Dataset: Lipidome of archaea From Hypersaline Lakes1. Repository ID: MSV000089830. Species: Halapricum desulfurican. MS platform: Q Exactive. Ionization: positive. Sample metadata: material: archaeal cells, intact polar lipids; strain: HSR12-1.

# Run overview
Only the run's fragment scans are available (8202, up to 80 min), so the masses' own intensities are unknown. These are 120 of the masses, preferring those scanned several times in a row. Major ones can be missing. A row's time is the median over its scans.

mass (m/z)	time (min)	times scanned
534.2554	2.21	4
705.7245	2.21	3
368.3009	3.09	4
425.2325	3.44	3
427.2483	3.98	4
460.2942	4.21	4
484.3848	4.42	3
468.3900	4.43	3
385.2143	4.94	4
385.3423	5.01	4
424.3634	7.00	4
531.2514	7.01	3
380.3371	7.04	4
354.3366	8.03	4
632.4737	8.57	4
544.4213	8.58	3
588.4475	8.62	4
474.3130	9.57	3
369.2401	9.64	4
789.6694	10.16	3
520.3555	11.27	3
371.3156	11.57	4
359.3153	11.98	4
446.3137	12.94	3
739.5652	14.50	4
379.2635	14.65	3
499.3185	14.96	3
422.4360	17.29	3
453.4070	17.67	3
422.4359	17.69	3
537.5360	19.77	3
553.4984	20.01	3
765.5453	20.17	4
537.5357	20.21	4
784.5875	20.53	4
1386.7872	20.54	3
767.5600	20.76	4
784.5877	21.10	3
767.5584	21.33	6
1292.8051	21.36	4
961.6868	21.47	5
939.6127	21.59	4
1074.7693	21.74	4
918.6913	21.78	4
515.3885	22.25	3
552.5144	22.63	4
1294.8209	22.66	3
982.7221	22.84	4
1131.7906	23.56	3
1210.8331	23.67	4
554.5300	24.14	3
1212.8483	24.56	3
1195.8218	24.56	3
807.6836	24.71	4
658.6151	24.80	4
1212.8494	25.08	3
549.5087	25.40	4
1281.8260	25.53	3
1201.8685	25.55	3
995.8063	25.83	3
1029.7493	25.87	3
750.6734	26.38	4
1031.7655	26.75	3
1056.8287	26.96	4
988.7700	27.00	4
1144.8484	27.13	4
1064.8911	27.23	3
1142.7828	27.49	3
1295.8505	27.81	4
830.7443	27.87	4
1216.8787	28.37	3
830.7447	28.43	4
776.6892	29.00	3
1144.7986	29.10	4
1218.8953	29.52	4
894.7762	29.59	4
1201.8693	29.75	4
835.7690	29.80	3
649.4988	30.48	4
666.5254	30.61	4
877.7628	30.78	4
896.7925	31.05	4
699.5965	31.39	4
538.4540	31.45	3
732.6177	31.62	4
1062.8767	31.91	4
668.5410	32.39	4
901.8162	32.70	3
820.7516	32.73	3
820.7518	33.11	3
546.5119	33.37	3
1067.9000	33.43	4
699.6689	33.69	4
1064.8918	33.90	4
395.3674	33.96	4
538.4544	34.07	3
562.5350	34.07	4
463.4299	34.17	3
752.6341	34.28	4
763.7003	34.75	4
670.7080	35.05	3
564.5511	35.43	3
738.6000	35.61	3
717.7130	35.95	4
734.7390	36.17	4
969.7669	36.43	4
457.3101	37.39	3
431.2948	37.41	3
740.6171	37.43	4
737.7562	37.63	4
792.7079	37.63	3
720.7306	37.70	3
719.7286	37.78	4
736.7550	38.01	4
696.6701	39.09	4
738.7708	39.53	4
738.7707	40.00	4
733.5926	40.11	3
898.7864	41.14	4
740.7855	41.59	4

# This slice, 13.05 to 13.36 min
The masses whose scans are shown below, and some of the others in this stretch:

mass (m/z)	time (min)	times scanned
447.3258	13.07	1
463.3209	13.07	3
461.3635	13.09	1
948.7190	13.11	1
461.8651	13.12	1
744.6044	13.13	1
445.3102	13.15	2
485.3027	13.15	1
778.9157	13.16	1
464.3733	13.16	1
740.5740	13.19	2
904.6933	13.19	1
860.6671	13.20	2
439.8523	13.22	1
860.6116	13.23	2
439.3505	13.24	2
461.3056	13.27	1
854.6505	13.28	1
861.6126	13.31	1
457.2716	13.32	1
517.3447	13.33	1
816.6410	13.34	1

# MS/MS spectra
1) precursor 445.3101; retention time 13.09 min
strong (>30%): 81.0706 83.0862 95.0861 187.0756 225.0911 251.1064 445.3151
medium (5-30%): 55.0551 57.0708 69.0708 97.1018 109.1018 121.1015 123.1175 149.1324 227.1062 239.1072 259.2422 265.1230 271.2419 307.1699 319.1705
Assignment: Low-mass fragments fit 123.1175 C9H15+, 121.1015 C9H13+, 109.1018 C8H13+, 97.1018 C7H13+, 95.0861 C7H11+, 83.0862 C6H11+, 81.0706 C6H9+.

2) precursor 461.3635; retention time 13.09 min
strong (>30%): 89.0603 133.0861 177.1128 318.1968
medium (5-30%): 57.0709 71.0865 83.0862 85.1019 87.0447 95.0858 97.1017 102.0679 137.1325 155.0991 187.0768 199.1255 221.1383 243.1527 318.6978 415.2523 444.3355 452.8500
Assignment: Tentative composition C29H49O4+.
Peak formulas, by exact mass: 187.0768 C12H11O2+ | 137.1325 C10H17+ | 97.1017 C7H13+ | 95.0858 C7H11+ | 87.0447 C4H7O2+ | 85.1019 C6H13+ | 83.0862 C6H11+ | 71.0865 C5H11+ | 57.0709 C4H9+

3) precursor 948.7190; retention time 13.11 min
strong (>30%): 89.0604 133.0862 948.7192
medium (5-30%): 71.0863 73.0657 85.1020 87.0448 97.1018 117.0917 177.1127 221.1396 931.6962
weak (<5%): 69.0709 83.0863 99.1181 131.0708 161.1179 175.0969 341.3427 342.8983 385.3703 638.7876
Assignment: Likely formula C48H98O16 ([M+NH4]+, ion C48H102NO16+).
Chance of each structure for C48H98O16 [M+NH4]+: CCCCCCCCCCCCCCCCCCOCCOCCOCCOCCOCCOCCOCCOCCOCCOCCOCCOCCOCCOCCOCCO: 48% | other: 52%
Peak formulas, by exact mass: 948.7192 C48H102NO16+ precursor | 931.6962 C48H99O16+ (NH3 lost) | 385.3703 C24H49O3+ | 341.3427 C22H45O2+ | 221.1396 C10H21O5+ | 177.1127 C8H17O4+ | 161.1179 C8H17O3+ | 133.0862 C6H13O3+ | 131.0708 C6H11O3+ | 117.0917 C6H13O2+ | 97.1018 C7H13+ | 89.0604 C4H9O2+ | 87.0448 C4H7O2+ | 85.1020 C6H13+ | 73.0657 C4H9O+ | 71.0863 C5H11+

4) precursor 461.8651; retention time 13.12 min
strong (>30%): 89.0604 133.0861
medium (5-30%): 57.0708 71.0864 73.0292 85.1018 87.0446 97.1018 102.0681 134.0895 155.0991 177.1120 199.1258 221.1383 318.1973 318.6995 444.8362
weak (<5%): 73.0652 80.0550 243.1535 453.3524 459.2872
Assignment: Low-mass fragments fit 133.0861 C6H13O3+, 97.1018 C7H13+, 89.0604 C4H9O2+, 87.0446 C4H7O2+, 85.1018 C6H13+, 73.0292 C3H5O2+.

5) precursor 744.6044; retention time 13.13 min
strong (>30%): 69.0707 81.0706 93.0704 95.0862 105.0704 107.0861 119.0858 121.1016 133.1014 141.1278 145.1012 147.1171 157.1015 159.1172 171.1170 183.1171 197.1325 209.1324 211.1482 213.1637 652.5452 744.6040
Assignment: Low-mass fragments fit 159.1172 C12H15+, 157.1015 C12H13+, 147.1171 C11H15+, 141.1278 C9H17O+, 133.1014 C10H13+, 121.1016 C9H13+, 119.0858 C9H11+, 107.0861 C8H11+, 105.0704 C8H9+, 95.0862 C7H11+, 93.0704 C7H9+, 81.0706 C6H9+, 69.0707 C5H9+.

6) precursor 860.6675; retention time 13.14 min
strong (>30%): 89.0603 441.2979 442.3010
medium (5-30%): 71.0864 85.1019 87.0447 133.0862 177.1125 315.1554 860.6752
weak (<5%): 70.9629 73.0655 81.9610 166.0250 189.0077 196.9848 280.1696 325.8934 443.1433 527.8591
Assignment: Likely formula C44H90O14 ([M+NH4]+, ion C44H94NO14+).

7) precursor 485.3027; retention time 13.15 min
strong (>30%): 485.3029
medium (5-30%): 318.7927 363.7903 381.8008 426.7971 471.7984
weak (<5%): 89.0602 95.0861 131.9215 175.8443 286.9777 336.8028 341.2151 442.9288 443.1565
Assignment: Tentative composition C31H42NaO3+. Another ion of the same compound would help confirm this.

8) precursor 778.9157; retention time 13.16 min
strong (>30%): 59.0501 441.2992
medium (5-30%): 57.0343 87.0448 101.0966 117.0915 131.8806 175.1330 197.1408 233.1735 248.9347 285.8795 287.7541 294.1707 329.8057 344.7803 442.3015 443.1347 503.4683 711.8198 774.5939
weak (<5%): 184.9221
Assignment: Low-mass fragments fit 117.0915 C6H13O2+, 101.0966 C6H13O+, 87.0448 C4H7O2+.

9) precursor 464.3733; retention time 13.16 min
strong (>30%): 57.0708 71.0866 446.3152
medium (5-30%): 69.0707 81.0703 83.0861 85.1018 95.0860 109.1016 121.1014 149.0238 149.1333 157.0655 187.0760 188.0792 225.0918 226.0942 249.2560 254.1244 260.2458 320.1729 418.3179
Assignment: Low-mass fragments fit 149.1333 C11H17+, 121.1014 C9H13+, 109.1016 C8H13+, 95.0860 C7H11+, 85.1018 C6H13+, 83.0861 C6H11+, 81.0703 C6H9+.

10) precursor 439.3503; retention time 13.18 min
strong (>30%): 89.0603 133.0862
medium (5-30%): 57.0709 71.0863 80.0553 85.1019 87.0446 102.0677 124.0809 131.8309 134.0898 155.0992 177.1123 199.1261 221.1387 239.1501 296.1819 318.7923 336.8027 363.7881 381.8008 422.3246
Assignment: Neutral losses: NH3 to 422.3246. Low-mass fragments fit 133.0862 C6H13O3+, 89.0603 C4H9O2+, 87.0446 C4H7O2+, 85.1019 C6H13+, 71.0863 C5H11+.

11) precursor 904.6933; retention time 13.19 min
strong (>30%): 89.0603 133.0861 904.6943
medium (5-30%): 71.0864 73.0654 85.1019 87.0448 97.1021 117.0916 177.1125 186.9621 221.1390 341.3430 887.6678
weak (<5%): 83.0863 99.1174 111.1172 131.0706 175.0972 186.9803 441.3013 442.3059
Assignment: Likely formula C46H94O15 ([M+NH4]+, ion C46H98NO15+). Class: Organooxygen compounds.
Chance of each structure for C46H94O15 [M+NH4]+: CCCCCCCCCCCCCCCCCCOCCOCCOCCOCCOCCOCCOCCOCCOCCOCCOCCOCCOCCOCCO: 48% | other: 52%
Peak formulas, by exact mass: 904.6943 C46H98NO15+ precursor | 441.3013 C28H41O4+ | 341.3430 C22H45O2+ | 221.1390 C10H21O5+ | 177.1125 C8H17O4+ | 133.0861 C6H13O3+ | 131.0706 C6H11O3+ | 117.0916 C6H13O2+ | 97.1021 C7H13+ | 89.0603 C4H9O2+ | 87.0448 C4H7O2+ | 85.1019 C6H13+ | 83.0863 C6H11+ | 73.0654 C4H9O+ | 71.0864 C5H11+

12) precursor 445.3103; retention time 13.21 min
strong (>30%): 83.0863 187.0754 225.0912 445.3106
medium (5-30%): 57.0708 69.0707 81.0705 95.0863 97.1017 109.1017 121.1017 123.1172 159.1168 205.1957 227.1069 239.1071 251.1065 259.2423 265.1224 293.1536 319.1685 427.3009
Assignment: [M+H]+ of C31H40O2; a weak lead is Menaquinone-4, CC(C)=CCCC(C)=CCCC(C)=CCCC(C)=CCC1=C(C)C(=O)c2ccccc2C1=O or something close to it. Class: Prenol lipids.
Chance of each structure: Menaquinone-4, CC(C)=CCCC(C)=CCCC(C)=CCCC(C)=CCC1=C(C)C(=O)c2ccccc2C1=O as [M+H]+: 28% | CC(C)=CCCC(C)=CCCC(C)=CCCC1(C)C=Cc2c(C)c(O)c3ccccc3c2O1 as [M+H]+: 27% | CC(C)=CCCC(C)=CCCC(C)=CCCC(C)(O)C=Cc1c(C)c(O)c2ccccc2c1O as [M+H-H2O]+: 5% | other: 40%
Peak formulas, by exact mass: 445.3106 C31H41O2+ precursor | 427.3009 C31H39O+ (H2O lost) | 259.2423 C19H31+ | 239.1071 C16H15O2+ | 227.1069 C15H15O2+ | 225.0912 C15H13O2+ | 205.1957 C15H25+ | 187.0754 C12H11O2+ | 159.1168 C12H15+ | 123.1172 C9H15+ | 121.1017 C9H13+ | 109.1017 C8H13+ | 97.1017 C7H13+ | 95.0863 C7H11+ | 83.0863 C6H11+ | 81.0705 C6H9+ | 69.0707 C5H9+ | 57.0708 C4H9+

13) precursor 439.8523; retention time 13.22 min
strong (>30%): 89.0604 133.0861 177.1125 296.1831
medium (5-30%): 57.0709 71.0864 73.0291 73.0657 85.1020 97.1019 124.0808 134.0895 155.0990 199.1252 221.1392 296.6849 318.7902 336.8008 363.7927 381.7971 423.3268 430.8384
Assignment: Low-mass fragments fit 133.0861 C6H13O3+, 97.1019 C7H13+, 89.0604 C4H9O2+, 85.1020 C6H13+, 73.0291 C3H5O2+.

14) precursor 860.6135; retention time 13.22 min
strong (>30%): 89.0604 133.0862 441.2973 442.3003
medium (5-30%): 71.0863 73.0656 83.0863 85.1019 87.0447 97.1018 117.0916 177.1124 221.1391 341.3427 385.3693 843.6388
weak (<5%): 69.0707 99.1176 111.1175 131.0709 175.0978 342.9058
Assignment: Low-mass fragments fit 133.0862 C6H13O3+, 117.0916 C6H13O2+, 97.1018 C7H13+, 89.0604 C4H9O2+, 87.0447 C4H7O2+, 85.1019 C6H13+, 83.0863 C6H11+, 73.0656 C4H9O+, 71.0863 C5H11+.

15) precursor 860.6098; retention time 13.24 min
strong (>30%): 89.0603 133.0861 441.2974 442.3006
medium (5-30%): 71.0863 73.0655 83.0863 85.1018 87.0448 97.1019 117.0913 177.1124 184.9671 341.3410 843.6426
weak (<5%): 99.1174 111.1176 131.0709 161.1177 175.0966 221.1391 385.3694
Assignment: Low-mass fragments fit 133.0861 C6H13O3+, 117.0913 C6H13O2+, 97.1019 C7H13+, 89.0603 C4H9O2+, 87.0448 C4H7O2+, 85.1018 C6H13+, 83.0863 C6H11+, 73.0655 C4H9O+, 71.0863 C5H11+.

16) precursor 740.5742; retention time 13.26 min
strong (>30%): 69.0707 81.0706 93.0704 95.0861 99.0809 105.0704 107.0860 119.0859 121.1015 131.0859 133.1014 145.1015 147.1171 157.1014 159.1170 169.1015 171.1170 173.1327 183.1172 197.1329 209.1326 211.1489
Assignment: Low-mass fragments fit 169.1015 C13H13+, 147.1171 C11H15+, 145.1015 C11H13+, 133.1014 C10H13+, 131.0859 C10H11+, 121.1015 C9H13+, 119.0859 C9H11+, 107.0860 C8H11+, 105.0704 C8H9+, 99.0809 C6H11O+, 95.0861 C7H11+, 93.0704 C7H9+, 81.0706 C6H9+.

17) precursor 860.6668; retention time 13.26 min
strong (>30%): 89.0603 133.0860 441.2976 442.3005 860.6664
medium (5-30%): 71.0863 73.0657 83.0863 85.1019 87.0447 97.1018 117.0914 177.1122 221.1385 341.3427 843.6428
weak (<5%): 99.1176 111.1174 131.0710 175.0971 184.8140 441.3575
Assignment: Likely formula C44H90O14 ([M+NH4]+, ion C44H94NO14+).
Chance of each structure for C44H90O14 [M+NH4]+: CCCCCCCCCCCCCCCCCCOCCOCCOCCOCCOCCOCCOCCOCCOCCOCCOCCOCCOCCO: 44% | other: 56%
Peak formulas, by exact mass: 860.6664 C44H94NO14+ precursor | 843.6428 C44H91O14+ (NH3 lost) | 341.3427 C22H45O2+ | 221.1385 C10H21O5+ | 177.1122 C8H17O4+ | 133.0860 C6H13O3+ | 117.0914 C6H13O2+ | 99.1176 C7H15+ | 97.1018 C7H13+ | 89.0603 C4H9O2+ | 87.0447 C4H7O2+ | 85.1019 C6H13+ | 83.0863 C6H11+ | 73.0657 C4H9O+ | 71.0863 C5H11+

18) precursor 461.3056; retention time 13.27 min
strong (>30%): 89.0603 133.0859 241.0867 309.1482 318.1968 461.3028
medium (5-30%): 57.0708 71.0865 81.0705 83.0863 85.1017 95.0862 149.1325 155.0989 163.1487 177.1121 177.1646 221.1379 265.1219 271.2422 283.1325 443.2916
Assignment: Low-mass fragments fit 163.1487 C12H19+, 95.0862 C7H11+, 89.0603 C4H9O2+, 85.1017 C6H13+, 83.0863 C6H11+, 81.0705 C6H9+.

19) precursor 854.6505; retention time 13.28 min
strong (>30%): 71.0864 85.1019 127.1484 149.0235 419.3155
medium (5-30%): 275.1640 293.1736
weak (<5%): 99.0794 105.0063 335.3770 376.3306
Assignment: Tentative composition C52H88NO8+. Another ion of the same compound would help confirm this.
Peak formulas, by exact mass: 149.0235 C8H5O3+ | 127.1484 C9H19+ | 85.1019 C6H13+ | 71.0864 C5H11+

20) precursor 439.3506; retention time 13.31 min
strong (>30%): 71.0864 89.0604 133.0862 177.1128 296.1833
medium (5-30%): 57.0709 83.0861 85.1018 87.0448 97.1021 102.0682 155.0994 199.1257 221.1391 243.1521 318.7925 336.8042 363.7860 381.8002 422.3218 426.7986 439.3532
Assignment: Low-mass fragments fit 133.0862 C6H13O3+, 97.1021 C7H13+, 89.0604 C4H9O2+, 87.0448 C4H7O2+, 85.1018 C6H13+, 83.0861 C6H11+.

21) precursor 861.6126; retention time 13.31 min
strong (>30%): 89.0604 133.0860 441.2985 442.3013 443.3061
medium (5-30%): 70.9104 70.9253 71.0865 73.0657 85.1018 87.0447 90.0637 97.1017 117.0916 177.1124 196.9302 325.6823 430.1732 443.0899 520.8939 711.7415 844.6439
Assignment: Low-mass fragments fit 117.0916 C6H13O2+, 97.1017 C7H13+, 89.0604 C4H9O2+, 87.0447 C4H7O2+, 85.1018 C6H13+.

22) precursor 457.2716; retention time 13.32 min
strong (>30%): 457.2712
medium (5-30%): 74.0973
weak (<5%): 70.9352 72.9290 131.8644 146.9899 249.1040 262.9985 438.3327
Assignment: Tentative composition C26H42KO4+. Another ion of the same compound would help confirm this.

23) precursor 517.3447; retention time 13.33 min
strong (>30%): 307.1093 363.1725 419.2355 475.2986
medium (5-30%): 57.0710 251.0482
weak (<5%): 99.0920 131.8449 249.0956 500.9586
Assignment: Tentative composition C31H50O4P+.

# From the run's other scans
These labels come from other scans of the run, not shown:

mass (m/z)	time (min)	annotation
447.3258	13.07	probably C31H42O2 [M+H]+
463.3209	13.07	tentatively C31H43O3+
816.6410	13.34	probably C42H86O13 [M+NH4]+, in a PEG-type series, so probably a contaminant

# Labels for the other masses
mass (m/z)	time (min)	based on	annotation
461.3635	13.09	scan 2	tentatively C29H49O4+
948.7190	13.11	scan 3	probably C48H98O16 [M+NH4]+, in a PEG-type series, so probably a contaminant
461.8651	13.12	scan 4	unknown
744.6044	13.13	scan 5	unknown
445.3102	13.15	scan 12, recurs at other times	tentatively Menaquinone-4 or an isomer, C31H40O2 [M+H]+ (perhaps background, or a peak's tail)
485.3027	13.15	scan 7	tentatively C31H42NaO3+
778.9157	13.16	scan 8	unknown
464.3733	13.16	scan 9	unknown
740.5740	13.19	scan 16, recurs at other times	unknown (perhaps background, or a peak's tail)
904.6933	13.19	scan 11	probably C46H94O15 [M+NH4]+, in a PEG-type series, so probably a contaminant
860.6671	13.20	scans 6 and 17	probably C44H90O14 [M+NH4]+, in a PEG-type series, so probably a contaminant
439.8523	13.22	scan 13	unknown
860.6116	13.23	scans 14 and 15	unknown
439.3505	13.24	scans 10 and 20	unknown
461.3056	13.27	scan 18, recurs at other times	unknown (perhaps background, or a peak's tail)
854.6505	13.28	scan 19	tentatively C52H88NO8+
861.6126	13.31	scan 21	unknown
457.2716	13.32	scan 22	tentatively C26H42KO4+
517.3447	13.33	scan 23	tentatively C31H50O4P+